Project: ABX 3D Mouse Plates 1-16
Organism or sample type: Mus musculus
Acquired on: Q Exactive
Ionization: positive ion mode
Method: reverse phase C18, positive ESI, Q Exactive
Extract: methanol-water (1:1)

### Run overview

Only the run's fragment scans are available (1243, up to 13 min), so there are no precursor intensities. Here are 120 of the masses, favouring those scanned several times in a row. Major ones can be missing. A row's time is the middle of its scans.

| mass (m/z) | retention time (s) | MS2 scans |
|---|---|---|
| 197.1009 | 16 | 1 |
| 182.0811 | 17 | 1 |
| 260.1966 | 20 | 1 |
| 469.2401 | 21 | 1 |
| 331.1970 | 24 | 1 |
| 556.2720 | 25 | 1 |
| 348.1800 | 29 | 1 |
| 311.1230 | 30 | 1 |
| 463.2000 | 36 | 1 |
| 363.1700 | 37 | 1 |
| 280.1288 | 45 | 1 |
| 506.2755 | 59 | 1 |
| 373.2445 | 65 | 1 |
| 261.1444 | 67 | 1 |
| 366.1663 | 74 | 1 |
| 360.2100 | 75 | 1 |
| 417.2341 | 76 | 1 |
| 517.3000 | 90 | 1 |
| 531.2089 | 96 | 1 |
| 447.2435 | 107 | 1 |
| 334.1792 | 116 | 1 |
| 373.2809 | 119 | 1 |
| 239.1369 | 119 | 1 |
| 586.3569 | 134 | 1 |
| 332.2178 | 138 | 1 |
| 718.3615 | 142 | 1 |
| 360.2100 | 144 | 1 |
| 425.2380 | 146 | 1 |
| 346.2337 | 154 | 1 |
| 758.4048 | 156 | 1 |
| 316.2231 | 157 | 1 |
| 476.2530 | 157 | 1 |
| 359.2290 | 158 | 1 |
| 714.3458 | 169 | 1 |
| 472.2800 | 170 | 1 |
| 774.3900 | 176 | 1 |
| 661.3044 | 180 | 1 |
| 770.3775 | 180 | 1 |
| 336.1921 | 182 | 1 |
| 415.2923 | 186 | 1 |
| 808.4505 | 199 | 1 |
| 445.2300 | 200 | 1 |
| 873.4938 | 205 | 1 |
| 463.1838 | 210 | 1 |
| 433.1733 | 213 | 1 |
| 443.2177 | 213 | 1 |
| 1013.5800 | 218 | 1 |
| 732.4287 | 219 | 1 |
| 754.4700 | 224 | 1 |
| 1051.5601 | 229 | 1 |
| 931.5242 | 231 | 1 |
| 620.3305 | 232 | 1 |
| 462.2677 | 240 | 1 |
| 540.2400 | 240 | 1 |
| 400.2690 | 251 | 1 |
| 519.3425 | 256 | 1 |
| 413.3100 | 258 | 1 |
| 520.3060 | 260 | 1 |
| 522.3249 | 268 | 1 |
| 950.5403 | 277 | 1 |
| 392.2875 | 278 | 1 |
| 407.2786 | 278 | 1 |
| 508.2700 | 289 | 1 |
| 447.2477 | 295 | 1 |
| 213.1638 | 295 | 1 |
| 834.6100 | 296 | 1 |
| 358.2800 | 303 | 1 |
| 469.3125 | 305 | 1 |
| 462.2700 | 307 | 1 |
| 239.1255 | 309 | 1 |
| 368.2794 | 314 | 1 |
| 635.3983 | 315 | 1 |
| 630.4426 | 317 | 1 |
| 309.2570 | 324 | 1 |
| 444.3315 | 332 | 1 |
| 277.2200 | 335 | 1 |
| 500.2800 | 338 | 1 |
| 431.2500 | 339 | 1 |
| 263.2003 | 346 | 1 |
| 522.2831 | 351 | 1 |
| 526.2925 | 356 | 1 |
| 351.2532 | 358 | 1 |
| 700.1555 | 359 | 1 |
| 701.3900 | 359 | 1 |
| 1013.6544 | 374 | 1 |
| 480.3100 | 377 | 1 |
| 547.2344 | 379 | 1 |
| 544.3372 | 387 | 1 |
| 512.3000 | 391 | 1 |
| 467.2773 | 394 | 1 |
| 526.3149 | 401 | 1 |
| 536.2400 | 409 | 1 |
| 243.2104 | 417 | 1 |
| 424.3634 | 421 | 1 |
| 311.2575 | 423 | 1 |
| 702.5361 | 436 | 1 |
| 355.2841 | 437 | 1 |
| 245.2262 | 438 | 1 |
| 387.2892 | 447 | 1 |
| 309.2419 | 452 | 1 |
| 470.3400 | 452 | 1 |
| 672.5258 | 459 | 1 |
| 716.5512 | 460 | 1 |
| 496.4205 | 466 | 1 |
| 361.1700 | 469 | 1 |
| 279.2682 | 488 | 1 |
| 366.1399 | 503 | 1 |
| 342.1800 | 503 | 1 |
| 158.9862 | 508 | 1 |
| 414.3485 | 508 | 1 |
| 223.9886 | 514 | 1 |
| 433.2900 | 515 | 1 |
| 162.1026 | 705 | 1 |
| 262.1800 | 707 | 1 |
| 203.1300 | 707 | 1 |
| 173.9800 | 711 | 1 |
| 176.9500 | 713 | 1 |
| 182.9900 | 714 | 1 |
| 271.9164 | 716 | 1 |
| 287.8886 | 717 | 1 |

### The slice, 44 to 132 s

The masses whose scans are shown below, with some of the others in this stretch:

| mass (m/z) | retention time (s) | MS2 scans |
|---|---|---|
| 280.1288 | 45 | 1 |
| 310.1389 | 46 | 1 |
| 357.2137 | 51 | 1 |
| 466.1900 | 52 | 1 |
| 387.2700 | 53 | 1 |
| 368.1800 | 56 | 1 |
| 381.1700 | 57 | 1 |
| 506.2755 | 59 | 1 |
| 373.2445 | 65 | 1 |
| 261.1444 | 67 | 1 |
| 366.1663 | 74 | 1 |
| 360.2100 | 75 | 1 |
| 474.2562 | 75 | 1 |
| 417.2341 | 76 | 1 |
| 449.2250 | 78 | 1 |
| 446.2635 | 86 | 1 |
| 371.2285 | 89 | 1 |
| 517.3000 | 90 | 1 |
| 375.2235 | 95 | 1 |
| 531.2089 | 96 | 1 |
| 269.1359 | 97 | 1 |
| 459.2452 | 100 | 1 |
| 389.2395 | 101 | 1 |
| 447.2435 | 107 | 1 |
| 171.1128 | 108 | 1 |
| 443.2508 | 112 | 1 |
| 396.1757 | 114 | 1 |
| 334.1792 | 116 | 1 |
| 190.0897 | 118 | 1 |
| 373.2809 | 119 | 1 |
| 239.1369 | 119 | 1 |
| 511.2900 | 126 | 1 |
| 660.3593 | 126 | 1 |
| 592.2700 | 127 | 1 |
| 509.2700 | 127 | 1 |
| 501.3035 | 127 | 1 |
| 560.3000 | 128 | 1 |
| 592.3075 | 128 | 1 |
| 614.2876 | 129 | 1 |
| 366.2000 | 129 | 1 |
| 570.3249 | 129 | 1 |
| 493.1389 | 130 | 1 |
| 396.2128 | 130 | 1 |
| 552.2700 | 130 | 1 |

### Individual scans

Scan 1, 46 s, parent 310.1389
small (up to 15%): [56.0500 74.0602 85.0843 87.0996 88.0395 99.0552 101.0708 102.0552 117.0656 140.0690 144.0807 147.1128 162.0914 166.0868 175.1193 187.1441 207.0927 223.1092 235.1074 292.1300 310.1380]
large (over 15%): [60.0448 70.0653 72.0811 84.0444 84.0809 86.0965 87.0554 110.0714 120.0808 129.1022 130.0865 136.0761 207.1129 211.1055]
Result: Likely Ser-Phe-Gly, NC(CO)C(=O)NC(Cc1ccccc1)C(=O)NCC(=O)O or a close isomer (C14H19N3O5, [M+H]+). Class: Polypeptides.
Annotated peaks: 56.0500: C3H6N+; 60.0448: C2H6NO+; 70.0653: C4H8N+; 72.0811: C4H10N+; 74.0602: C3H8NO+; 84.0444: C4H6NO+; 84.0809: C5H10N+; 86.0965: C5H12N+; 87.0554: C3H7N2O+; 102.0552: C4H8NO2+; 110.0714: C5H8N3+; 120.0808: C8H10N+ (C6H10N2O5 lost); 130.0865: C6H12NO2+ (C8H8N2O3 lost); 136.0761: C8H10NO+ (C6H10N2O4 lost); 147.1128: C6H15N2O2+ (C8H5NO3 lost); 162.0914: C10H12NO+ (C4H8N2O4 lost); 166.0868: C9H12NO2+ (C5H8N2O3 lost); 207.1129: C11H15N2O2+ (C3H5NO3 lost); 235.1074: C12H15N2O3+ (C2H5NO2 lost); 310.1380: C14H20N3O5+ (precursor)

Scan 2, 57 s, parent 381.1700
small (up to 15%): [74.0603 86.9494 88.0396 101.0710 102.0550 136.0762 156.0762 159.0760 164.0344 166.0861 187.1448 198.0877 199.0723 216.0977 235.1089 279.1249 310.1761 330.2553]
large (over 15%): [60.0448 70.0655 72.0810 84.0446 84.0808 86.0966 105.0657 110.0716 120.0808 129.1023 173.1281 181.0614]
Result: Fragments with one fitting formula: 159.0760 C6H11N2O3+, 136.0762 C8H10NO+, 120.0808 C8H10N+, 110.0716 C5H8N3+, 105.0657 C3H9N2O2+, 102.0550 C4H8NO2+, 101.0710 C4H9N2O+, 88.0396 C3H6NO2+, 86.0966 C5H12N+, 84.0808 C5H10N+, 84.0446 C4H6NO+, 74.0603 C3H8NO+, 72.0810 C4H10N+, 70.0655 C4H8N+, 60.0448 C2H6NO+. Often a marker: 120.0808 (phenylalanine immonium), 110.0716 (histidine immonium), 86.0966 (leucine or isoleucine immonium); isomers are possible. Candidate ion formulas, none certain: C16H25N6O3S+, score 0.11. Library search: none.

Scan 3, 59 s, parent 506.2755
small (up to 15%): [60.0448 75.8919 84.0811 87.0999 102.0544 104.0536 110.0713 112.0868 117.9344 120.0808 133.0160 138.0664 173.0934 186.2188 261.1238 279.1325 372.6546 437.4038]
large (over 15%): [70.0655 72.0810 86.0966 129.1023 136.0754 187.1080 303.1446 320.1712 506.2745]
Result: Fragments with one fitting formula: 138.0664 C6H8N3O+, 120.0808 C8H10N+, 112.0868 C5H10N3+, 110.0713 C5H8N3+, 102.0544 C4H8NO2+, 86.0966 C5H12N+, 84.0811 C5H10N+, 72.0810 C4H10N+, 70.0655 C4H8N+, 60.0448 C2H6NO+. Often a marker: 86.0966 (leucine or isoleucine immonium), 70.0655 (proline immonium); isomers are possible. No formula scored well. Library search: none.

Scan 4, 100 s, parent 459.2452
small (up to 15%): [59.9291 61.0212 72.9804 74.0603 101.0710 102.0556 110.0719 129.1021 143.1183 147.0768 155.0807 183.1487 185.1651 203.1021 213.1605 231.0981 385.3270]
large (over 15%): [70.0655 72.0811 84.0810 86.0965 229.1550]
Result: Likely formula C20H34N4O8 ([M+H]+, ion C20H35N4O8+).
Annotated peaks: 70.0655: C4H8N+; 72.0811: C4H10N+; 74.0603: C3H8NO+; 84.0810: C5H10N+; 86.0965: C5H12N+; 101.0710: C4H9N2O+; 102.0556: C4H8NO2+; 147.0768: C5H11N2O3+; 155.0807: C7H11N2O2+; 183.1487: C10H19N2O+; 185.1651: C10H21N2O+; 203.1021: C8H15N2O4+; 213.1605: C11H21N2O2+; 229.1550: C11H21N2O3+
Possible structures for C20H34N4O8 [M+H]+ (probability): 0.11 CCC(C)C(NC(=O)C1CCCN1C(=O)C(CCC(=O)O)NC(=O)C(N)C(C)O)C(=O)O (in silico); 0.03 CC(C)CC(NC(=O)C1CCCN1C(=O)C(CCC(=O)O)NC(=O)C(N)C(C)O)C(=O)O (in silico); 0.86 none of these

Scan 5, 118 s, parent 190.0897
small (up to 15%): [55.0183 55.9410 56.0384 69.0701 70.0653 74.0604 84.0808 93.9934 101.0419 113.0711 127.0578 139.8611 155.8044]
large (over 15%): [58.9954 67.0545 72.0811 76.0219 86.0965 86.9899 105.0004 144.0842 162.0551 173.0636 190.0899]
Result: Likely formula C8H15NO2S ([M+H]+, ion C8H16NO2S+). Class: Carboxylic acids and derivatives.
Annotated peaks: 55.0183: C3H3O+ (C5H13NOS lost); 58.9954: C2H3S+ (C6H13NO2 lost); 67.0545: C5H7+ (C3H9NO2S lost); 69.0701: C5H9+ (C3H7NO2S lost); 70.0653: C4H8N+ (C4H8O2S lost); 72.0811: C4H10N+ (C4H6O2S lost); 74.0604: C3H8NO+ (C5H8OS lost); 76.0219: C2H6NS+ (C6H10O2 lost); 84.0808: C5H10N+ (C3H6O2S lost); 86.0965: C5H12N+ (C3H4O2S lost); 86.9899: C3H3OS+ (C5H13NO lost); 101.0419: C5H9S+ (C3H7NO2 lost); 105.0004: C3H5O2S+ (C5H11N lost); 127.0578: C7H11S+ (CH5NO2 lost); 144.0842: C7H14NS+ (CH2O2 lost); 173.0636: C8H13O2S+ (NH3 lost); 190.0899: C8H16NO2S+ (precursor)

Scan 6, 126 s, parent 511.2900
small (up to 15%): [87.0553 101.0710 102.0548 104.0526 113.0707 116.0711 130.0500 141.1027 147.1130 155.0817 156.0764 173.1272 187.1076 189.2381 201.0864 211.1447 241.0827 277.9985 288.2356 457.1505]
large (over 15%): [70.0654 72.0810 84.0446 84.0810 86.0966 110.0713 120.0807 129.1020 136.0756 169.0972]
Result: Fragments with one fitting formula: 169.0972 C8H13N2O2+, 155.0817 C7H11N2O2+, 141.1027 C7H13N2O+, 136.0756 C8H10NO+, 130.0500 C5H8NO3+, 120.0807 C8H10N+, 116.0711 C5H10NO2+, 113.0707 C5H9N2O+, 110.0713 C5H8N3+, 102.0548 C4H8NO2+, 101.0710 C4H9N2O+, 87.0553 C3H7N2O+, 86.0966 C5H12N+, 84.0810 C5H10N+, 84.0446 C4H6NO+, 72.0810 C4H10N+, 70.0654 C4H8N+. Often a marker: 136.0756 (tyrosine immonium), 120.0807 (phenylalanine immonium), 110.0713 (histidine immonium); isomers are possible. No formula scored well. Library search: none.

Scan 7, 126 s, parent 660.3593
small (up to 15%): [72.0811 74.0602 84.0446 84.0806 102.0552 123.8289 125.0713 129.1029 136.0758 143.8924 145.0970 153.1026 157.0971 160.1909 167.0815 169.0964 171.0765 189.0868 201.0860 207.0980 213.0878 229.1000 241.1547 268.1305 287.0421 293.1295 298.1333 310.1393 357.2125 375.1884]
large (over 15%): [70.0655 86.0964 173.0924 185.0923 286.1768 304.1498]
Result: Tentative composition C28H50N7O11+.
Annotated peaks: 70.0655: C4H8N+; 72.0811: C4H10N+; 74.0602: C3H8NO+; 84.0446: C4H6NO+; 84.0806: C5H10N+; 86.0964: C5H12N+; 125.0713: C6H9N2O+; 145.0970: C6H13N2O2+; 153.1026: C8H13N2O+; 157.0971: C7H13N2O2+; 167.0815: C8H11N2O2+; 169.0964: C8H13N2O2+; 171.0765: C7H11N2O3+; 173.0924: C7H13N2O3+; 185.0923: C8H13N2O3+; 189.0868: C7H13N2O4+; 207.0980: C7H15N2O5+; 241.1547: C12H21N2O3+; 304.1498: C12H22N3O6+; 310.1393: C14H20N3O5+; 375.1884: C15H27N4O7+

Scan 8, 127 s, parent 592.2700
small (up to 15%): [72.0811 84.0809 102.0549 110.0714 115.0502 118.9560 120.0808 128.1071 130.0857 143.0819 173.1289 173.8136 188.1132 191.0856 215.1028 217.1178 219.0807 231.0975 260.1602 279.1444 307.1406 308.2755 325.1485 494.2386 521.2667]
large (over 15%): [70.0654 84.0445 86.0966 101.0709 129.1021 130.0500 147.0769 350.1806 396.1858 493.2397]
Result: Fragments with one fitting formula: 173.1289 C8H17N2O2+, 147.0769 C5H11N2O3+, 143.0819 C6H11N2O2+, 130.0500 C5H8NO3+, 120.0808 C8H10N+, 110.0714 C5H8N3+, 102.0549 C4H8NO2+, 101.0709 C4H9N2O+, 86.0966 C5H12N+, 84.0809 C5H10N+, 84.0445 C4H6NO+, 72.0811 C4H10N+, 70.0654 C4H8N+. Often a marker: 86.0966 (leucine or isoleucine immonium), 84.0445 (glutamate or glutamine fragment), 70.0654 (proline immonium); isomers are possible. Candidate ion formulas, none certain: C25H42N3O13+, score 0.10. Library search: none.

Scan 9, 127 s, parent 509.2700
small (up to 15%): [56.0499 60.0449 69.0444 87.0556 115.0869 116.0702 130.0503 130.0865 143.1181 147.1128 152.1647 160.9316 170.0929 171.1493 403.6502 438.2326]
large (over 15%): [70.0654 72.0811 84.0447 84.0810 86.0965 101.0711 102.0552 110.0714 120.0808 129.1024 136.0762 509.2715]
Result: Likely formula C21H38N6O7 ([M+Na]+, ion C21H38N6NaO7+). This ion alone may not settle the call.
Annotated peaks: 56.0499: C3H6N+; 60.0449: C2H6NO+; 69.0444: C3H5N2+; 70.0654: C4H8N+; 72.0811: C4H10N+; 84.0447: C4H6NO+; 84.0810: C5H10N+; 86.0965: C5H12N+; 87.0556: C3H7N2O+; 101.0711: C4H9N2O+; 102.0552: C4H8NO2+; 110.0714: C5H8N3+; 115.0869: C5H11N2O+; 116.0702: C5H10NO2+; 120.0808: C8H10N+; 130.0503: C5H8NO3+; 130.0865: C6H12NO2+; 136.0762: C8H10NO+; 143.1181: C7H15N2O+; 147.1128: C6H15N2O2+; 170.0929: C7H12N3O2+; 171.1493: C9H19N2O+; 438.2326: C18H33N5NaO6+ (C3H5NO lost); 509.2715: C21H38N6NaO7+ (precursor)

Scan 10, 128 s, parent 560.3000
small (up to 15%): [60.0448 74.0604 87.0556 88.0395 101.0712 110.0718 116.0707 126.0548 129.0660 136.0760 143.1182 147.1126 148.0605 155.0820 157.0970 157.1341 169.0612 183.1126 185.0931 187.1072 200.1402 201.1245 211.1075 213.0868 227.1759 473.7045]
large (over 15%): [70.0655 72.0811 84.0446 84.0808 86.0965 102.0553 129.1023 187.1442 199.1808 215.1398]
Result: Fragments with one fitting formula: 157.0970 C7H13N2O2+, 155.0820 C7H11N2O2+, 147.1126 C6H15N2O2+, 143.1182 C7H15N2O+, 136.0760 C8H10NO+, 102.0553 C4H8NO2+, 101.0712 C4H9N2O+, 86.0965 C5H12N+, 84.0808 C5H10N+, 84.0446 C4H6NO+, 74.0604 C3H8NO+, 72.0811 C4H10N+, 70.0655 C4H8N+. Often a marker: 86.0965 (leucine or isoleucine immonium), 84.0808 (lysine or pipecolate immonium), 84.0446 (glutamate or glutamine fragment); isomers are possible. Candidate ion formulas, none certain: C26H46N3O8S+, score 0.27. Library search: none.

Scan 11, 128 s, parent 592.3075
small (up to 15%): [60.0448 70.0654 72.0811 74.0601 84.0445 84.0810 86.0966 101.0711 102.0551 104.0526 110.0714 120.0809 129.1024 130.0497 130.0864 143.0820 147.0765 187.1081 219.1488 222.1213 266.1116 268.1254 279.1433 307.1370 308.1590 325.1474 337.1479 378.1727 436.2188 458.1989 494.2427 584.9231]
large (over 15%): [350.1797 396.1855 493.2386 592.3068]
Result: Tentative composition C25H43N7NaO8+.
Annotated peaks: 70.0654: C4H8N+; 72.0811: C4H10N+; 84.0445: C4H6NO+; 84.0810: C5H10N+; 86.0966: C5H12N+; 101.0711: C4H9N2O+; 110.0714: C5H8N3+; 147.0765: C5H11N2O3+; 493.2386: C20H34N6NaO7+ (C5H9NO lost); 592.3068: C25H43N7NaO8+ (precursor)

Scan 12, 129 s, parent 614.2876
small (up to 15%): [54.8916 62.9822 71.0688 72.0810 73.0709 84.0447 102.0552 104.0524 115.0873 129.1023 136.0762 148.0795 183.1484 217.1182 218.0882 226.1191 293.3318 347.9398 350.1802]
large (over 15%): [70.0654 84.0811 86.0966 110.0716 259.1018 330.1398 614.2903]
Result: Fragments with one fitting formula: 136.0762 C8H10NO+, 115.0873 C5H11N2O+, 110.0716 C5H8N3+, 102.0552 C4H8NO2+, 86.0966 C5H12N+, 84.0811 C5H10N+, 84.0447 C4H6NO+, 72.0810 C4H10N+, 70.0654 C4H8N+. Often a marker: 110.0716 (histidine immonium), 86.0966 (leucine or isoleucine immonium), 84.0811 (lysine or pipecolate immonium); isomers are possible. No formula scored well. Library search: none.

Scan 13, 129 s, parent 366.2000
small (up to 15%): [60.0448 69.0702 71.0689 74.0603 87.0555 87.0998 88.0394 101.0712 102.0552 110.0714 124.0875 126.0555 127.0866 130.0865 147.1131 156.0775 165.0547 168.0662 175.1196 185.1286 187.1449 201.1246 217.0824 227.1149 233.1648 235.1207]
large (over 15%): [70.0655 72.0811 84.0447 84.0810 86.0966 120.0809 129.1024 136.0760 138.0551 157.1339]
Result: Tentative composition C18H28N3O5+.
Annotated peaks: 60.0448: C2H6NO+; 70.0655: C4H8N+; 72.0811: C4H10N+; 74.0603: C3H8NO+; 84.0447: C4H6NO+; 84.0810: C5H10N+; 86.0966: C5H12N+; 88.0394: C3H6NO2+; 101.0712: C4H9N2O+; 102.0552: C4H8NO2+; 110.0714: C5H8N3+; 120.0809: C8H10N+; 124.0875: C6H10N3+; 130.0865: C6H12NO2+; 136.0760: C8H10NO+; 138.0551: C7H8NO2+; 147.1131: C6H15N2O2+; 156.0775: C6H10N3O2+; 157.1339: C8H17N2O+; 168.0662: C8H10NO3+ (C10H18N2O2 lost); 185.1286: C9H17N2O2+ (C9H11NO3 lost); 233.1648: C14H21N2O+ (C4H7NO4 lost)

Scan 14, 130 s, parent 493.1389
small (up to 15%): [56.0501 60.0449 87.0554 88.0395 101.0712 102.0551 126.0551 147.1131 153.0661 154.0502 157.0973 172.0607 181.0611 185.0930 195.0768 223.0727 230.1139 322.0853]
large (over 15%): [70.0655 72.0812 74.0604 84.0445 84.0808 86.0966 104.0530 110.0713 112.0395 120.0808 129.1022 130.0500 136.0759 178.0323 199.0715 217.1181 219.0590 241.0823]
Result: Fragments with one fitting formula: 172.0607 C7H10NO4+, 157.0973 C7H13N2O2+, 154.0502 C7H8NO3+, 153.0661 C7H9N2O2+, 147.1131 C6H15N2O2+, 136.0759 C8H10NO+, 130.0500 C5H8NO3+, 126.0551 C6H8NO2+, 120.0808 C8H10N+, 112.0395 C5H6NO2+, 110.0713 C5H8N3+, 102.0551 C4H8NO2+, 101.0712 C4H9N2O+, 88.0395 C3H6NO2+, 87.0554 C3H7N2O+, 86.0966 C5H12N+, 84.0808 C5H10N+, 84.0445 C4H6NO+, 74.0604 C3H8NO+, 72.0812 C4H10N+, 70.0655 C4H8N+, 60.0449 C2H6NO+, 56.0501 C3H6N+. Often a marker: 136.0759 (tyrosine immonium), 120.0808 (phenylalanine immonium), 110.0713 (histidine immonium); isomers are possible. Candidate ion formulas, none certain: C21H25N4O8S+, score 0.16. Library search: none.

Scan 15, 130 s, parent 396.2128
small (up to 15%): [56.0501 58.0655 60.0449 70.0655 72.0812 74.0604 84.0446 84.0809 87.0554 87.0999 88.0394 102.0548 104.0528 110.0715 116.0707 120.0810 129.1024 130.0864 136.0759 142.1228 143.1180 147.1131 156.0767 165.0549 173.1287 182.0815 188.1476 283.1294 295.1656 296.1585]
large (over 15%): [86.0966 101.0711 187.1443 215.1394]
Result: Likely formula C19H29N3O6 ([M+H]+, ion C19H30N3O6+). Class: Polypeptides.
Annotated peaks: 70.0655: C4H8N+; 72.0812: C4H10N+; 74.0604: C3H8NO+; 84.0446: C4H6NO+; 84.0809: C5H10N+; 86.0966: C5H12N+; 101.0711: C4H9N2O+; 110.0715: C5H8N3+; 136.0759: C8H10NO+; 142.1228: C8H16NO+; 143.1180: C7H15N2O+; 182.0815: C9H12NO3+; 187.1443: C9H19N2O2+; 215.1394: C10H19N2O3+ (C9H11NO3 lost)
Possible structures for C19H29N3O6 [M+H]+ (probability): 0.27 Thr-Leu-Tyr, CC(C)CC(NC(=O)C(N)C(C)O)C(=O)NC(Cc1ccc(O)cc1)C(=O)O; 0.11 Thr-Ile-Tyr, CCC(C)C(NC(=O)C(N)C(C)O)C(=O)NC(Cc1ccc(O)cc1)C(=O)O; 0.62 none of these

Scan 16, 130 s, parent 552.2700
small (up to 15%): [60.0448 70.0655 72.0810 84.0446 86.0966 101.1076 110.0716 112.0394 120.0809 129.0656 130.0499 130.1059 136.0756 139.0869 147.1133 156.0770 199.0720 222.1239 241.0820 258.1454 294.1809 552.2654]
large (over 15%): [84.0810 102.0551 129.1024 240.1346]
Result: Fragments with one fitting formula: 120.0809 C8H10N+, 110.0716 C5H8N3+, 102.0551 C4H8NO2+, 86.0966 C5H12N+, 84.0810 C5H10N+, 84.0446 C4H6NO+, 70.0655 C4H8N+. Often a marker: 84.0810 (lysine or pipecolate immonium); isomers are possible. Candidate ion formulas, none certain: C30H38N3O7+, score 0.27. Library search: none.

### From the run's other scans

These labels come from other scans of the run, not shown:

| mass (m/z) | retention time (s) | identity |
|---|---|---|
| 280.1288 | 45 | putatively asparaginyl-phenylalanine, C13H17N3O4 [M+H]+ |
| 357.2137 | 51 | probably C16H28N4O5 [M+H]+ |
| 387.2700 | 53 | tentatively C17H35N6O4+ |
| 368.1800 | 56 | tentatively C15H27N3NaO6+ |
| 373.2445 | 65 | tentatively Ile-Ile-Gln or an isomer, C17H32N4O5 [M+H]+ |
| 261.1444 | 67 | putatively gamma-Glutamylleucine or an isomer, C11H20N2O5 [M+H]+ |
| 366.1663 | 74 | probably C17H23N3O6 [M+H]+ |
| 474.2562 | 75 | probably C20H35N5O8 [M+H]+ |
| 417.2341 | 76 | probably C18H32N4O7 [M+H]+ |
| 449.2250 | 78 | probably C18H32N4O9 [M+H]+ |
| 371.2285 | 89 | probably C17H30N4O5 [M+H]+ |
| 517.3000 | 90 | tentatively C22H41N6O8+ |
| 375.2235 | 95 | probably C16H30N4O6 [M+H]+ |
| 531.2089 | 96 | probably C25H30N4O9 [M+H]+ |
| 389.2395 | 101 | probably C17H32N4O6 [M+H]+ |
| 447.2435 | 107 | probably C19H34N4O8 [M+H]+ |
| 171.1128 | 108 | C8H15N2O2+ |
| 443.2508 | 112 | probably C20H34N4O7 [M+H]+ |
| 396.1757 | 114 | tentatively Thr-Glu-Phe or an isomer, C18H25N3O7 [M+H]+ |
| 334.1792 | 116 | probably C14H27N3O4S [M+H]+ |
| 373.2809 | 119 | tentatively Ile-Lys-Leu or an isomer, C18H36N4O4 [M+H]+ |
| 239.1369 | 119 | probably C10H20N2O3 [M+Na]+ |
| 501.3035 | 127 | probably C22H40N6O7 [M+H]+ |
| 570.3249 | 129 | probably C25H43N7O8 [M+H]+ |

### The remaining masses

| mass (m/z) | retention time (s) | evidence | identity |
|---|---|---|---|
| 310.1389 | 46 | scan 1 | likely Ser-Phe-Gly or an isomer, C14H19N3O5 [M+H]+ |
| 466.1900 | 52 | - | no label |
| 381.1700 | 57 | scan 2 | no label |
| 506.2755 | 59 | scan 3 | no label |
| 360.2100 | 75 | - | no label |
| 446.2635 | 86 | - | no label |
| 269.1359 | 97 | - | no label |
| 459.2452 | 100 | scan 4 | probably C20H34N4O8 [M+H]+ |
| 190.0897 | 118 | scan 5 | probably C8H15NO2S [M+H]+ |
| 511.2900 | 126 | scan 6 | no label |
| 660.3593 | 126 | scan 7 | tentatively C28H50N7O11+ |
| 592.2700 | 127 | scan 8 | no label |
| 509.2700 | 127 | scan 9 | probably C21H38N6O7 [M+Na]+ |
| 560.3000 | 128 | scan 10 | no label |
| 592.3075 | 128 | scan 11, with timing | probably [M+Na]+ of the molecule that gives 570.3249 (C25H43N7O8) |
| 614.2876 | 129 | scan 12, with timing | probably [M+2Na-H]+ of the molecule that gives 570.3249 (C25H43N7O8) |
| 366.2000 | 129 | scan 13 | tentatively C18H28N3O5+ |
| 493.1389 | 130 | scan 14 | no label |
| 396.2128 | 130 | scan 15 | probably C19H29N3O6 [M+H]+ |
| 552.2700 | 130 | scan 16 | no label |

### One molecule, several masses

- At 129 s, 3 masses probably come from one molecule, C25H43N7O8: 570.3249 [M+H]+, 592.3075 [M+Na]+ and 614.2876 [M+2Na-H]+.